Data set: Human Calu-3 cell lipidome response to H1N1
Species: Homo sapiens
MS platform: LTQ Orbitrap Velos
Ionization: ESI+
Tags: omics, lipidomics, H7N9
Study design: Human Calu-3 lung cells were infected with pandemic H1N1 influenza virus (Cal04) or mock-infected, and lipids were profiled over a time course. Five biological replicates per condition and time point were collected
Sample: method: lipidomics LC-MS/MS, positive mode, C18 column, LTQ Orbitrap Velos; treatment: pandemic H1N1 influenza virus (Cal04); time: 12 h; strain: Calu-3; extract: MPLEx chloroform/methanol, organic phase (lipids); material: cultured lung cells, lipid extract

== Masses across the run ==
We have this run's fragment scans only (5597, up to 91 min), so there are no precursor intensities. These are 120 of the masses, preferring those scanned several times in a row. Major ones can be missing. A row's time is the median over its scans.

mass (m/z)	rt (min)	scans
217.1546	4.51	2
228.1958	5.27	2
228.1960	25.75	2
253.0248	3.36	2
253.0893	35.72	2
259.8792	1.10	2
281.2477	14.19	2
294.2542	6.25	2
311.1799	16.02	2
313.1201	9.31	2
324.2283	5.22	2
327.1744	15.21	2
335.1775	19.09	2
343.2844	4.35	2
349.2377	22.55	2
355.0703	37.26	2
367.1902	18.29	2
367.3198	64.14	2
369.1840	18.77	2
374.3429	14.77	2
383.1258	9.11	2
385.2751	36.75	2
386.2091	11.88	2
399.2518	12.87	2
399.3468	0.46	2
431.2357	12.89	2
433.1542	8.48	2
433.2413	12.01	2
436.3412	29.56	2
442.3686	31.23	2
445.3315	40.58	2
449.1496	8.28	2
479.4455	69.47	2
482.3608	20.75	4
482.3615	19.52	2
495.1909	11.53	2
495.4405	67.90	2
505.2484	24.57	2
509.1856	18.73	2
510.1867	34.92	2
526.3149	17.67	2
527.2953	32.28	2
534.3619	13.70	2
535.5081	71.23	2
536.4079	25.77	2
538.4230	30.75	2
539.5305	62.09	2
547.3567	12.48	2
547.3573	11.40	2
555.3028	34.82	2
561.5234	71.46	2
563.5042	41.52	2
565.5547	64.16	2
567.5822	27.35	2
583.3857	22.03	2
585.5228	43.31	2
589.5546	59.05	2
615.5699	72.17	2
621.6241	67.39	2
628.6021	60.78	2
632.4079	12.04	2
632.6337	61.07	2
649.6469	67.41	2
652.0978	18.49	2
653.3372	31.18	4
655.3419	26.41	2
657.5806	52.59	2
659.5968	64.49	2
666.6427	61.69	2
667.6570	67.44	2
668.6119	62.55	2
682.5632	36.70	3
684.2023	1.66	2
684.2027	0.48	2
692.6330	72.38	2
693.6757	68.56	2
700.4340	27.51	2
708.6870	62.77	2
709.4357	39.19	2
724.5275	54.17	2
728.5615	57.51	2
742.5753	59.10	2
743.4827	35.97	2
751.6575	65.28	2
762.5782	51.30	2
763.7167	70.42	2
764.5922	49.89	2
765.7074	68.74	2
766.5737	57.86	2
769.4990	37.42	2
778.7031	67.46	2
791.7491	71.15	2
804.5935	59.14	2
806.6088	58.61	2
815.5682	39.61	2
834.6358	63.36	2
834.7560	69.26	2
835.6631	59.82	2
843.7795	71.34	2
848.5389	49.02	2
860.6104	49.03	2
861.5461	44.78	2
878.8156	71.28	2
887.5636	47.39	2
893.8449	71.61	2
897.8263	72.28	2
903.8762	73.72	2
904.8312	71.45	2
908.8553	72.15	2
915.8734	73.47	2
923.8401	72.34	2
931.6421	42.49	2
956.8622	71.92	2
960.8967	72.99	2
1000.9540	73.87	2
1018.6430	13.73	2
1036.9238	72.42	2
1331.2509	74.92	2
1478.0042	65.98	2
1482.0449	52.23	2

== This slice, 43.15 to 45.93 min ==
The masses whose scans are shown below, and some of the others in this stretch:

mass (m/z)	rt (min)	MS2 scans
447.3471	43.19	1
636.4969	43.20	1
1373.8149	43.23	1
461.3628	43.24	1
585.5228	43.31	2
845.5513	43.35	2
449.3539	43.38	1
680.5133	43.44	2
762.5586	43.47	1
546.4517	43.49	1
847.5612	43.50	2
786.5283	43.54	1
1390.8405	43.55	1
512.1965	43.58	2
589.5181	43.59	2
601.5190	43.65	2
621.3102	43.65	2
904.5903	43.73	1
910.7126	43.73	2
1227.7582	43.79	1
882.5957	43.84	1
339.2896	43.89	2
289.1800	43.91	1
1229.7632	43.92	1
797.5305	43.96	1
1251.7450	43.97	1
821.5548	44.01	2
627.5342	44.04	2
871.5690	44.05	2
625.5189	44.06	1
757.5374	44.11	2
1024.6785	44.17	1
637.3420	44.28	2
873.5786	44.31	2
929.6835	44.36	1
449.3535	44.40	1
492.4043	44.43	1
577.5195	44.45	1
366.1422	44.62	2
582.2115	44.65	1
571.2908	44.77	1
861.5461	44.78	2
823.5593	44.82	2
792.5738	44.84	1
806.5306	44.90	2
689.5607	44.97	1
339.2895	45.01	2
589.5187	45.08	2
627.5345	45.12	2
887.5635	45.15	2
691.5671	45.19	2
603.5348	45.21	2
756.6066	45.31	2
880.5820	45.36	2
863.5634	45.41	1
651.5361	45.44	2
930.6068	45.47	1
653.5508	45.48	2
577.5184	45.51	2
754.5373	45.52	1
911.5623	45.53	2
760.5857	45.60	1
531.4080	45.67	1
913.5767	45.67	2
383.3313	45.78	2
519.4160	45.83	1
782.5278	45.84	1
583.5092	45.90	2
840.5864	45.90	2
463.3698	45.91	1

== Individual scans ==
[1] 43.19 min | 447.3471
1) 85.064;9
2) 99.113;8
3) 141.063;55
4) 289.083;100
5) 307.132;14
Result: Tentative composition C28H47O4+. A better scan would help confirm this. Much of the strong signal is not assigned to this ion.

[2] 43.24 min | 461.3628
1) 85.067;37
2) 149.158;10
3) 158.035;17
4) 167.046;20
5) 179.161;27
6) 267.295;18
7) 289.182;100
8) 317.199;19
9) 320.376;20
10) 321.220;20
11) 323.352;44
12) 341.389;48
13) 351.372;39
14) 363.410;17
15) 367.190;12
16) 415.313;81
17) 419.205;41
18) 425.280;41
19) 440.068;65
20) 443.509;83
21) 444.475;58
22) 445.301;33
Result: Tentative composition C29H49O4+. A better scan would help confirm this.

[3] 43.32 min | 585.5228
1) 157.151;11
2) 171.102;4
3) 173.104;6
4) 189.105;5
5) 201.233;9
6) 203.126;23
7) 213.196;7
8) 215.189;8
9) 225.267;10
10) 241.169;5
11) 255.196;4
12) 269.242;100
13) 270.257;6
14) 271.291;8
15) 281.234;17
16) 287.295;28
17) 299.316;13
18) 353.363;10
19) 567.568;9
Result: Tentative composition C39H69O3+. A better scan would help confirm this.

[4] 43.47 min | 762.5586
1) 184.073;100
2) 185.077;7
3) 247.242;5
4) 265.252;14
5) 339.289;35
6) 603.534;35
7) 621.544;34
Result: Ion formula C41H81NO9P+; adduct and structure open. Class: Glycerophospholipids.
Peak assignments: m/z 621.544 C39H73O5+ (C2H8NO4P lost) | m/z 603.534 C39H71O4+ | m/z 339.289 C21H39O3+ | m/z 265.252 C18H33O+ | m/z 247.242 C18H31+ | m/z 184.073 C5H15NO4P+

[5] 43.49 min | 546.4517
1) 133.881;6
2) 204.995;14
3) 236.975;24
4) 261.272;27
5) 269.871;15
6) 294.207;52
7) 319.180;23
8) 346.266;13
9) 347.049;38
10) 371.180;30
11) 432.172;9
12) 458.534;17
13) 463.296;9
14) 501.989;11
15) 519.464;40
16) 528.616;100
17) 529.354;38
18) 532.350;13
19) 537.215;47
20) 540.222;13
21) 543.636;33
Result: Tentative composition C34H60NO4+. A better scan would help confirm this.

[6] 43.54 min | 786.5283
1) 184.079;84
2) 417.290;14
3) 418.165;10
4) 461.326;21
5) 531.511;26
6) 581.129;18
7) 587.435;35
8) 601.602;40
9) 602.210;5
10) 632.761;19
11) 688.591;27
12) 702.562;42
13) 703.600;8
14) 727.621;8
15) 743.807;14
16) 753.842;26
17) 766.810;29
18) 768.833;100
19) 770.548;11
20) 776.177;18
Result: Tentative composition C42H77NO10P+. A better scan would help confirm this. Much of the strong signal is not assigned to this ion.

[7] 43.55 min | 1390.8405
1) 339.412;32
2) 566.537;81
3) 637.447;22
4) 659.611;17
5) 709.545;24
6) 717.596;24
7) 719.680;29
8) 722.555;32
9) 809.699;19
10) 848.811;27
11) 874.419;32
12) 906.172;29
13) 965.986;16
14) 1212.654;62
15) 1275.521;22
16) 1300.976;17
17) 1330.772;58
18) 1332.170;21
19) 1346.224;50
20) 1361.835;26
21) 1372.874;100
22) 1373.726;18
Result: Ion formula C66H124N3O27+; adduct and structure open. This ion alone may not settle the call. Much of the strong signal is not assigned to this ion.

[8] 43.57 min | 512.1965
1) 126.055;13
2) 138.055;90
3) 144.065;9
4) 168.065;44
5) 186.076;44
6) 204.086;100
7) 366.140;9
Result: Tentatively globo-H, CC(=O)NC1C(O)OC(CO)C(O)C1OC1OC(CO)C(O)C(O)C1OC1OC(C)C(O)C(O)C1O or a related isomer (C20H35NO15, [M+H-H2O]+). Class: Organooxygen compounds.
Structure candidates for C20H35NO15 [M+H-H2O]+, most likely first: globo-H, CC(=O)NC1C(O)OC(CO)C(O)C1OC1OC(CO)C(O)C(O)C1OC1OC(C)C(O)C(O)C1O, p=0.31 | Glycan Le-X Trisaccharide, CC(=O)NC1C(O)OC(CO)C(OC2OC(CO)C(O)C(O)C2O)C1OC1OC(C)C(O)C(O)C1O, p=0.08 | Glycan Le-A Trisaccharide, CC(=O)NC1C(O)OC(CO)C(OC2OC(C)C(O)C(O)C2O)C1OC1OC(CO)C(O)C(O)C1O, p=0.06 | none of these, p=0.55
Peak assignments: m/z 366.140 C14H24NO10+ (C6H10O4 lost) | m/z 204.086 C8H14NO5+ | m/z 186.076 C8H12NO4+ | m/z 168.065 C8H10NO3+ | m/z 144.065 C6H10NO3+ | m/z 138.055 C7H8NO2+ | m/z 126.055 C6H8NO2+

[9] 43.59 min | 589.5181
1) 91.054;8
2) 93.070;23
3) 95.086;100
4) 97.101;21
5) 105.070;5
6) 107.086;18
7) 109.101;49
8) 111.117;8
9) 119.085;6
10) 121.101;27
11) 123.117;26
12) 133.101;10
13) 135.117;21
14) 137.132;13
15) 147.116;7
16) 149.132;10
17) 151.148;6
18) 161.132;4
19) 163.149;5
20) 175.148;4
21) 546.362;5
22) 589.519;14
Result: Tentative composition C38H69O4+.
Peak assignments: m/z 589.519 C38H69O4+ precursor | m/z 175.148 C13H19+ | m/z 163.149 C12H19+ | m/z 161.132 C12H17+ | m/z 151.148 C11H19+ | m/z 149.132 C11H17+ | m/z 147.116 C11H15+ | m/z 137.132 C10H17+ | m/z 135.117 C10H15+ | m/z 133.101 C10H13+ | m/z 123.117 C9H15+ | m/z 121.101 C9H13+ | m/z 119.085 C9H11+ | m/z 111.117 C8H15+ | m/z 109.101 C8H13+ | m/z 107.086 C8H11+ | m/z 105.070 C8H9+ | m/z 97.101 C7H13+ | m/z 95.086 C7H11+ | m/z 93.070 C7H9+ | m/z 91.054 C7H7+

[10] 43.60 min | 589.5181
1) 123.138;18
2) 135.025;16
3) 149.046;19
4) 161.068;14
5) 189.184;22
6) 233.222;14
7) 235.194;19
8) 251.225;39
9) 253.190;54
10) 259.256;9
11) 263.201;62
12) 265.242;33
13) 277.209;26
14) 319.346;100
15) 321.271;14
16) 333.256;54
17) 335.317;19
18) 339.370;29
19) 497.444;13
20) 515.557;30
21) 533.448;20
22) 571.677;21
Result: Ion formula C38H69O4+; adduct and structure open. A better scan would help confirm this.

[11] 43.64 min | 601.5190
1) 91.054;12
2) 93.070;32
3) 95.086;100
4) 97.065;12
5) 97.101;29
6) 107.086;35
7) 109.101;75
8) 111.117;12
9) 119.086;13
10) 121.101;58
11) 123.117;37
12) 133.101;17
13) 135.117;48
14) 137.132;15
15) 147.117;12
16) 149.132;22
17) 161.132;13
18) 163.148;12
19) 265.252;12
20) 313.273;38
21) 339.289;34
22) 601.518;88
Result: C39H69O4+; most likely C39H70O5 as [M+H-H2O]+. No structure assigned.
Peak assignments: m/z 601.518 C39H69O4+ precursor | m/z 339.289 C21H39O3+ | m/z 313.273 C19H37O3+ | m/z 265.252 C18H33O+ | m/z 163.148 C12H19+ | m/z 161.132 C12H17+ | m/z 149.132 C11H17+ | m/z 147.117 C11H15+ | m/z 137.132 C10H17+ | m/z 135.117 C10H15+ | m/z 133.101 C10H13+ | m/z 123.117 C9H15+ | m/z 121.101 C9H13+ | m/z 119.086 C9H11+ | m/z 111.117 C8H15+ | m/z 109.101 C8H13+ | m/z 107.086 C8H11+ | m/z 97.101 C7H13+ | m/z 97.065 C6H9O+ | m/z 95.086 C7H11+ | m/z 93.070 C7H9+ | m/z 91.054 C7H7+

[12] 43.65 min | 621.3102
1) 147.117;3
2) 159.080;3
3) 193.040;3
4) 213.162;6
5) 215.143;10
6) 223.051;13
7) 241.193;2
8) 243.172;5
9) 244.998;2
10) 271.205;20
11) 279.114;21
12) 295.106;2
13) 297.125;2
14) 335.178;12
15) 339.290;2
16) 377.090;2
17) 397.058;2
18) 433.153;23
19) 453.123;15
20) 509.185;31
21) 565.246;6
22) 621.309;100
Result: C33H51O7P2+; most likely C33H50O7P2 as [M+H]+. No structure assigned. Class: Benzene and substituted derivatives.
Peak assignments: m/z 621.309 C33H51O7P2+ precursor | m/z 565.246 C29H43O7P2+ (C4H8 lost) | m/z 509.185 C25H35O7P2+ (C8H16 lost) | m/z 453.123 C21H27O7P2+ (C12H24 lost) | m/z 433.153 C19H31O7P2+ (C14H20 lost) | m/z 377.090 C15H23O7P2+ | m/z 339.290 C21H39O3+ | m/z 297.125 C15H22O4P+ | m/z 295.106 C8H25O7P2+ | m/z 279.114 C15H20O3P+ | m/z 271.205 C19H27O+ | m/z 244.998 C5H11O7P2+ | m/z 223.051 C11H12O3P+ | m/z 215.143 C15H19O+ | m/z 159.080 C11H11O+ | m/z 147.117 C11H15+

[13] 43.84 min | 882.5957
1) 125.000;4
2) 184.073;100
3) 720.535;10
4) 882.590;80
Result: [M+H]+ of PC 44:10, C52H84NO8P (rule-based lipid annotation). Sum composition; the individual chains are not resolved.
Peak assignments: m/z 184.073 C5H15NO4P+ | m/z 125.000 C2H6O4P+

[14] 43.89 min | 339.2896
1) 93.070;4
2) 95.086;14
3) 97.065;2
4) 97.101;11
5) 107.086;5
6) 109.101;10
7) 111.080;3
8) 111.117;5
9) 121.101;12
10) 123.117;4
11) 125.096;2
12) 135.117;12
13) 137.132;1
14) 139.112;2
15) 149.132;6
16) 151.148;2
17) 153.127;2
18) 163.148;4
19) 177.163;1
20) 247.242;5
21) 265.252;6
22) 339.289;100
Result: Ion formula C21H39O3+; adduct and structure open.
Peak assignments: m/z 339.289 C21H39O3+ precursor | m/z 265.252 C18H33O+ (C3H6O2 lost) | m/z 247.242 C18H31+ (C3H8O3 lost) | m/z 177.163 C13H21+ (C8H18O3 lost) | m/z 163.148 C12H19+ (C9H20O3 lost) | m/z 153.127 C10H17O+ (C11H22O2 lost) | m/z 151.148 C11H19+ (C10H20O3 lost) | m/z 149.132 C11H17+ (C10H22O3 lost) | m/z 139.112 C9H15O+ | m/z 137.132 C10H17+ | m/z 135.117 C10H15+ | m/z 125.096 C8H13O+ | m/z 123.117 C9H15+ | m/z 121.101 C9H13+ | m/z 111.117 C8H15+ | m/z 111.080 C7H11O+ | m/z 109.101 C8H13+ | m/z 107.086 C8H11+ | m/z 97.101 C7H13+ | m/z 97.065 C6H9O+ | m/z 95.086 C7H11+ | m/z 93.070 C7H9+

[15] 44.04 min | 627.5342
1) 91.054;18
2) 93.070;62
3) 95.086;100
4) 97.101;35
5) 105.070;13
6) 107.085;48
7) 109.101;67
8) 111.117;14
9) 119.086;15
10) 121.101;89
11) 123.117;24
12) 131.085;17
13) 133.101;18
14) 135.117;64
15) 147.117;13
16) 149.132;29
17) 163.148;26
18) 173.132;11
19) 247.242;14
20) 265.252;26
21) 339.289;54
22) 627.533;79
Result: C41H71O4+; most likely C41H72O5 as [M+H-H2O]+. No structure assigned. Class: Glycerolipids.
Peak assignments: m/z 627.533 C41H71O4+ precursor | m/z 339.289 C21H39O3+ | m/z 265.252 C18H33O+ | m/z 247.242 C18H31+ | m/z 173.132 C13H17+ | m/z 163.148 C12H19+ | m/z 149.132 C11H17+ | m/z 147.117 C11H15+ | m/z 135.117 C10H15+ | m/z 133.101 C10H13+ | m/z 131.085 C10H11+ | m/z 123.117 C9H15+ | m/z 121.101 C9H13+ | m/z 119.086 C9H11+ | m/z 111.117 C8H15+ | m/z 109.101 C8H13+ | m/z 107.085 C8H11+ | m/z 105.070 C8H9+ | m/z 97.101 C7H13+ | m/z 95.086 C7H11+ | m/z 93.070 C7H9+ | m/z 91.054 C7H7+

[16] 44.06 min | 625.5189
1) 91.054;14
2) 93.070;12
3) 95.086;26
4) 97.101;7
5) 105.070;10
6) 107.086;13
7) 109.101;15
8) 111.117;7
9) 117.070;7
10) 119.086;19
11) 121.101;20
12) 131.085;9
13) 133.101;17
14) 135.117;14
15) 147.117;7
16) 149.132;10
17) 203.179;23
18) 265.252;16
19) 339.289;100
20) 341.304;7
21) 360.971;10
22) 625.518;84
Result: C41H69O4+; most likely C41H70O5 as [M+H-H2O]+. No structure assigned. Class: Glycerolipids.
Peak assignments: m/z 625.518 C41H69O4+ precursor | m/z 341.304 C21H41O3+ | m/z 339.289 C21H39O3+ | m/z 265.252 C18H33O+ | m/z 203.179 C15H23+ | m/z 149.132 C11H17+ | m/z 147.117 C11H15+ | m/z 135.117 C10H15+ | m/z 133.101 C10H13+ | m/z 131.085 C10H11+ | m/z 121.101 C9H13+ | m/z 119.086 C9H11+ | m/z 117.070 C9H9+ | m/z 111.117 C8H15+ | m/z 109.101 C8H13+ | m/z 107.086 C8H11+ | m/z 105.070 C8H9+ | m/z 97.101 C7H13+ | m/z 95.086 C7H11+ | m/z 93.070 C7H9+ | m/z 91.054 C7H7+

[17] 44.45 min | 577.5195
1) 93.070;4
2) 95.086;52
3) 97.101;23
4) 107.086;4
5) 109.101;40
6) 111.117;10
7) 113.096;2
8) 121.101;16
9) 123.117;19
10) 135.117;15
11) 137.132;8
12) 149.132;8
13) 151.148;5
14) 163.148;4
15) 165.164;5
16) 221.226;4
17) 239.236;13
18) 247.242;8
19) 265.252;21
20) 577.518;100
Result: Ion formula C37H69O4+; adduct and structure open. Class: Glycerolipids.
Peak assignments: m/z 577.518 C37H69O4+ precursor | m/z 265.252 C18H33O+ | m/z 247.242 C18H31+ | m/z 239.236 C16H31O+ | m/z 221.226 C16H29+ | m/z 165.164 C12H21+ | m/z 163.148 C12H19+ | m/z 151.148 C11H19+ | m/z 149.132 C11H17+ | m/z 137.132 C10H17+ | m/z 135.117 C10H15+ | m/z 123.117 C9H15+ | m/z 121.101 C9H13+ | m/z 113.096 C7H13O+ | m/z 111.117 C8H15+ | m/z 109.101 C8H13+ | m/z 107.086 C8H11+ | m/z 97.101 C7H13+ | m/z 95.086 C7H11+ | m/z 93.070 C7H9+

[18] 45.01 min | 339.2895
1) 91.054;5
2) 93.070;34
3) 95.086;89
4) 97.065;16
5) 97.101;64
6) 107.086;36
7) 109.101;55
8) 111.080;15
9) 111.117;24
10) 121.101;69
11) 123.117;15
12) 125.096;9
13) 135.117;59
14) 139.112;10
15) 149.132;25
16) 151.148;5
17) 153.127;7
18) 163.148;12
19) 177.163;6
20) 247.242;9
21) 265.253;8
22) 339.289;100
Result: Ion formula C21H39O3+; adduct and structure open.
Peak assignments: m/z 339.289 C21H39O3+ precursor | m/z 265.253 C18H33O+ (C3H6O2 lost) | m/z 247.242 C18H31+ (C3H8O3 lost) | m/z 177.163 C13H21+ (C8H18O3 lost) | m/z 163.148 C12H19+ (C9H20O3 lost) | m/z 153.127 C10H17O+ (C11H22O2 lost) | m/z 151.148 C11H19+ (C10H20O3 lost) | m/z 149.132 C11H17+ (C10H22O3 lost) | m/z 139.112 C9H15O+ | m/z 135.117 C10H15+ | m/z 125.096 C8H13O+ | m/z 123.117 C9H15+ | m/z 121.101 C9H13+ | m/z 111.117 C8H15+ | m/z 111.080 C7H11O+ | m/z 109.101 C8H13+ | m/z 107.086 C8H11+ | m/z 97.101 C7H13+ | m/z 97.065 C6H9O+ | m/z 95.086 C7H11+ | m/z 93.070 C7H9+ | m/z 91.054 C7H7+

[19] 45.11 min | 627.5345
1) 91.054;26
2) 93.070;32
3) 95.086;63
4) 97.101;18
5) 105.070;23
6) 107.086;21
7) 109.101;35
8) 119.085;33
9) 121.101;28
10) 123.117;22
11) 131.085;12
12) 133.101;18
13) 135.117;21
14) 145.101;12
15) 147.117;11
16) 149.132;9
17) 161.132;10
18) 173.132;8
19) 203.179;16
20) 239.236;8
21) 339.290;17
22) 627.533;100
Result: C41H71O4+; most likely C41H72O5 as [M+H-H2O]+. No structure assigned. Class: Glycerolipids.
Peak assignments: m/z 627.533 C41H71O4+ precursor | m/z 339.290 C21H39O3+ | m/z 239.236 C16H31O+ | m/z 203.179 C15H23+ | m/z 173.132 C13H17+ | m/z 161.132 C12H17+ | m/z 149.132 C11H17+ | m/z 147.117 C11H15+ | m/z 145.101 C11H13+ | m/z 135.117 C10H15+ | m/z 133.101 C10H13+ | m/z 131.085 C10H11+ | m/z 123.117 C9H15+ | m/z 121.101 C9H13+ | m/z 119.085 C9H11+ | m/z 109.101 C8H13+ | m/z 107.086 C8H11+ | m/z 105.070 C8H9+ | m/z 97.101 C7H13+ | m/z 95.086 C7H11+ | m/z 93.070 C7H9+ | m/z 91.054 C7H7+

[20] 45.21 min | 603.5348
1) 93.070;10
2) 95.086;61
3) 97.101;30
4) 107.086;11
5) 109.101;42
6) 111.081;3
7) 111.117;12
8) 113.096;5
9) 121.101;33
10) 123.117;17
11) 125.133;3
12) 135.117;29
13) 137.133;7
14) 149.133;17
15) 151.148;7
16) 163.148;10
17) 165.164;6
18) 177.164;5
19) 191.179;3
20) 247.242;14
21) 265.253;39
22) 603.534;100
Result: C39H71O4+; most likely C39H72O5 as [M+H-H2O]+. No structure assigned. Class: Glycerolipids.
Peak assignments: m/z 603.534 C39H71O4+ precursor | m/z 265.253 C18H33O+ | m/z 247.242 C18H31+ | m/z 191.179 C14H23+ | m/z 177.164 C13H21+ | m/z 165.164 C12H21+ | m/z 163.148 C12H19+ | m/z 151.148 C11H19+ | m/z 149.133 C11H17+ | m/z 137.133 C10H17+ | m/z 135.117 C10H15+ | m/z 125.133 C9H17+ | m/z 123.117 C9H15+ | m/z 121.101 C9H13+ | m/z 113.096 C7H13O+ | m/z 111.117 C8H15+ | m/z 111.081 C7H11O+ | m/z 109.101 C8H13+ | m/z 107.086 C8H11+ | m/z 97.101 C7H13+ | m/z 95.086 C7H11+ | m/z 93.070 C7H9+

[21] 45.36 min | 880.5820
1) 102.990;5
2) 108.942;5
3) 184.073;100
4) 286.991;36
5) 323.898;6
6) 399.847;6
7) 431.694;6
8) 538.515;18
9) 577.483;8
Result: Fragments are those of a phosphatidylcholine. Mass fits PC 44:11, C52H82NO8P, as [M+H]+.
Peak assignments: m/z 577.483 C36H65O5+ | m/z 184.073 C5H15NO4P+

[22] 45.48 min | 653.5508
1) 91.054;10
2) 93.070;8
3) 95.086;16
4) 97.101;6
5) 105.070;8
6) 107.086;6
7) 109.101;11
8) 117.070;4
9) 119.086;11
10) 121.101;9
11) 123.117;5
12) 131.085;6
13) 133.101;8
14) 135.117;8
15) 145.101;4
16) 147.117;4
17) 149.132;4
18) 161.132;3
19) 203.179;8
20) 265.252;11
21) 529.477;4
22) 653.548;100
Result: Ion formula C43H73O4+; adduct and structure open. Class: Glycerolipids.
Peak assignments: m/z 653.548 C43H73O4+ precursor | m/z 265.252 C18H33O+ | m/z 203.179 C15H23+ | m/z 161.132 C12H17+ | m/z 149.132 C11H17+ | m/z 147.117 C11H15+ | m/z 145.101 C11H13+ | m/z 135.117 C10H15+ | m/z 133.101 C10H13+ | m/z 131.085 C10H11+ | m/z 123.117 C9H15+ | m/z 121.101 C9H13+ | m/z 119.086 C9H11+ | m/z 117.070 C9H9+ | m/z 109.101 C8H13+ | m/z 107.086 C8H11+ | m/z 105.070 C8H9+ | m/z 97.101 C7H13+ | m/z 95.086 C7H11+ | m/z 93.070 C7H9+ | m/z 91.054 C7H7+

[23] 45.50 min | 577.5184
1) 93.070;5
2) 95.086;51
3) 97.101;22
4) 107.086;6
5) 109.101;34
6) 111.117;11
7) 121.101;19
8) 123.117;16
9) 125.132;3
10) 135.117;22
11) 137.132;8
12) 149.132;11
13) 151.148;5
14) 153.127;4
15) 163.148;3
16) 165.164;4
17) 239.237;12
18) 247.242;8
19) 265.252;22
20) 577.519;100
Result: Ion formula C37H69O4+; adduct and structure open. Class: Glycerolipids.
Peak assignments: m/z 577.519 C37H69O4+ precursor | m/z 265.252 C18H33O+ | m/z 247.242 C18H31+ | m/z 239.237 C16H31O+ | m/z 165.164 C12H21+ | m/z 163.148 C12H19+ | m/z 153.127 C10H17O+ | m/z 151.148 C11H19+ | m/z 149.132 C11H17+ | m/z 137.132 C10H17+ | m/z 135.117 C10H15+ | m/z 125.132 C9H17+ | m/z 123.117 C9H15+ | m/z 121.101 C9H13+ | m/z 111.117 C8H15+ | m/z 109.101 C8H13+ | m/z 107.086 C8H11+ | m/z 97.101 C7H13+ | m/z 95.086 C7H11+ | m/z 93.070 C7H9+

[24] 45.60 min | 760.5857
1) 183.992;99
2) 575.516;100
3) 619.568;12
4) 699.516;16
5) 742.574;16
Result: C42H83NO8P+; most likely C42H82NO8P as [M+H]+. No structure assigned. Class: Glycerophospholipids.
Peak assignments: m/z 742.574 C42H81NO7P+ (H2O lost) | m/z 699.516 C39H74NO7P+• | m/z 619.568 C40H75O4+ (C2H8NO4P lost) | m/z 183.992 C7H5O4P+•

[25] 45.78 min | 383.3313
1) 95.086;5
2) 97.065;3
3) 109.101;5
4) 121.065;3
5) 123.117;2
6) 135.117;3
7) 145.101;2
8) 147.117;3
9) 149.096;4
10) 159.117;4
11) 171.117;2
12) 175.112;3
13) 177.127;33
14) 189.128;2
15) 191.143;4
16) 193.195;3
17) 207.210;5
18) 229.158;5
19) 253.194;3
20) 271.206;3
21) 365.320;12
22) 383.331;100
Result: Ion formula C27H43O+; adduct and structure open. Class: Steroids and steroid derivatives.
Peak assignments: m/z 383.331 C27H43O+ precursor | m/z 365.320 C27H41+ (H2O lost) | m/z 271.206 C19H27O+ (C8H16 lost) | m/z 253.194 C19H25+ (C8H18O lost) | m/z 229.158 C16H21O+ (C11H22 lost) | m/z 207.210 C15H27+ (C12H16O lost) | m/z 193.195 C14H25+ (C13H18O lost) | m/z 191.143 C13H19O+ (C14H24 lost) | m/z 189.128 C13H17O+ (C14H26 lost) | m/z 177.127 C12H17O+ | m/z 175.112 C12H15O+ | m/z 171.117 C13H15+ | m/z 159.117 C12H15+ | m/z 149.096 C10H13O+ | m/z 147.117 C11H15+ | m/z 145.101 C11H13+ | m/z 135.117 C10H15+ | m/z 123.117 C9H15+ | m/z 121.065 C8H9O+ | m/z 109.101 C8H13+ | m/z 97.065 C6H9O+ | m/z 95.086 C7H11+

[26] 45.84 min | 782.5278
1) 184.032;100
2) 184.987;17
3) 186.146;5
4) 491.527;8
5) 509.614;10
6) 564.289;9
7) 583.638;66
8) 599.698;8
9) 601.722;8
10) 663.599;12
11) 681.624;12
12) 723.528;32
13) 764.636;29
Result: Tentative composition C43H77NO9P+. A better scan would help confirm this.

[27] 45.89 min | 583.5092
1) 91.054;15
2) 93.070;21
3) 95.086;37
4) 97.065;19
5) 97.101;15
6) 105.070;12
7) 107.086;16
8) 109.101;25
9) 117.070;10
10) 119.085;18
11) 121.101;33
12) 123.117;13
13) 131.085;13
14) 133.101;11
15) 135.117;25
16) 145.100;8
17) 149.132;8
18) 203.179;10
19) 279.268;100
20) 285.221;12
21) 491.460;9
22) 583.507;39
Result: Tentative composition C39H67O3+.
Peak assignments: m/z 583.507 C39H67O3+ precursor | m/z 491.460 C36H59+ (C3H8O3 lost) | m/z 285.221 C20H29O+ | m/z 279.268 C19H35O+ | m/z 203.179 C15H23+ | m/z 149.132 C11H17+ | m/z 145.100 C11H13+ | m/z 135.117 C10H15+ | m/z 133.101 C10H13+ | m/z 131.085 C10H11+ | m/z 123.117 C9H15+ | m/z 121.101 C9H13+ | m/z 119.085 C9H11+ | m/z 117.070 C9H9+ | m/z 109.101 C8H13+ | m/z 107.086 C8H11+ | m/z 105.070 C8H9+ | m/z 97.101 C7H13+ | m/z 97.065 C6H9O+ | m/z 95.086 C7H11+ | m/z 93.070 C7H9+ | m/z 91.054 C7H7+

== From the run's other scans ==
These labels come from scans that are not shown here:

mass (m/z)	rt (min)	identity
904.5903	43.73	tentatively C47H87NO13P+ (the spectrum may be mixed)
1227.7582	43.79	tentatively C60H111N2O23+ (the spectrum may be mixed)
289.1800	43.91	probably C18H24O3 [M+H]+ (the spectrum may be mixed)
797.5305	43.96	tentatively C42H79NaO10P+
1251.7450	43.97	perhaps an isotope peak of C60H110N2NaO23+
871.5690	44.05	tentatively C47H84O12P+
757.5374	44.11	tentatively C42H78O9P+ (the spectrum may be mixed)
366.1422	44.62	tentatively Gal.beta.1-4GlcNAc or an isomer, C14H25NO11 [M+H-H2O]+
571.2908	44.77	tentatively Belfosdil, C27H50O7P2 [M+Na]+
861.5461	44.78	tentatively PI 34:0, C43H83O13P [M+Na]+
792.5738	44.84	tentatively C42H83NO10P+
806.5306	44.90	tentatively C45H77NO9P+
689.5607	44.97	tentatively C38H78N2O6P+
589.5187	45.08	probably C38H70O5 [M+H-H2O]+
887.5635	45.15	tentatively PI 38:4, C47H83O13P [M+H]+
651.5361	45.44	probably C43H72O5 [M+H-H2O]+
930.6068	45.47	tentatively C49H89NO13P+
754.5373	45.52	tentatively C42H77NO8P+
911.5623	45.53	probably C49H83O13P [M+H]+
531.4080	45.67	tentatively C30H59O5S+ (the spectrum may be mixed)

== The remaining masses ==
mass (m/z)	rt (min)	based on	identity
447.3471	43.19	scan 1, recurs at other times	tentatively C28H47O4+ (the spectrum may be mixed) (perhaps background, or a peak's tail)
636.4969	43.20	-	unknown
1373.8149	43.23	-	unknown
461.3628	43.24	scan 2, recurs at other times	tentatively C29H49O4+ (perhaps background, or a peak's tail)
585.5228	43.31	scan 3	tentatively C39H69O3+
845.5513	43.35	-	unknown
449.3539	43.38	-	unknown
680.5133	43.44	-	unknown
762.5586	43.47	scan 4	C41H81NO9P+
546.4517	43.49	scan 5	tentatively C34H60NO4+
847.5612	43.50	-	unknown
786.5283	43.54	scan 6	tentatively C42H77NO10P+ (the spectrum may be mixed)
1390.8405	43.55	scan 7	probably C66H124N3O27+ (the spectrum may be mixed)
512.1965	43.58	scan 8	tentatively globo-H or an isomer, C20H35NO15 [M+H-H2O]+
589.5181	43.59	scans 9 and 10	tentatively C38H69O4+
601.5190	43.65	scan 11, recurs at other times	probably C39H70O5 [M+H-H2O]+ (perhaps background, or a peak's tail)
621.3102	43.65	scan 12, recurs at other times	probably C33H50O7P2 [M+H]+ (perhaps background, or a peak's tail)
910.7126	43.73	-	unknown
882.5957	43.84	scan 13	PC 44:10, C52H84NO8P [M+H]+
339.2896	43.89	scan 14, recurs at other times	C21H39O3+ (perhaps background, or a peak's tail)
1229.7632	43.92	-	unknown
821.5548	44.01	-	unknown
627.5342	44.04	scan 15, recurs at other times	probably C41H72O5 [M+H-H2O]+ (perhaps background, or a peak's tail)
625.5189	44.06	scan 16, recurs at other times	probably C41H70O5 [M+H-H2O]+ (perhaps background, or a peak's tail)
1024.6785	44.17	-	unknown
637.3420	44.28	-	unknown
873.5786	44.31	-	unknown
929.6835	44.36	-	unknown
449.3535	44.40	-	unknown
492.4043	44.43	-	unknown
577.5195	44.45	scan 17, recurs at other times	C37H69O4+ (perhaps background, or a peak's tail)
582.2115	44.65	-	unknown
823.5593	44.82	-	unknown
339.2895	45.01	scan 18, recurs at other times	C21H39O3+ (perhaps background, or a peak's tail)
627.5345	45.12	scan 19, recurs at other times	probably C41H72O5 [M+H-H2O]+ (perhaps background, or a peak's tail)
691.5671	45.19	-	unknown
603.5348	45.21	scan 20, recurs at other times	probably C39H72O5 [M+H-H2O]+ (perhaps background, or a peak's tail)
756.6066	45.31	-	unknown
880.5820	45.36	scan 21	PC 44:11, C52H82NO8P [M+H]+
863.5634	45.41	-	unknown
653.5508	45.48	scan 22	C43H73O4+
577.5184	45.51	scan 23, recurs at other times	C37H69O4+ (perhaps background, or a peak's tail)
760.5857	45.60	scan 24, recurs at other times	probably C42H82NO8P [M+H]+ (perhaps background, or a peak's tail)
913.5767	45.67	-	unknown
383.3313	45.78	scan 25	C27H43O+
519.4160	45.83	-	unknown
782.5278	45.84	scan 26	tentatively C43H77NO9P+
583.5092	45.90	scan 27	tentatively C39H67O3+
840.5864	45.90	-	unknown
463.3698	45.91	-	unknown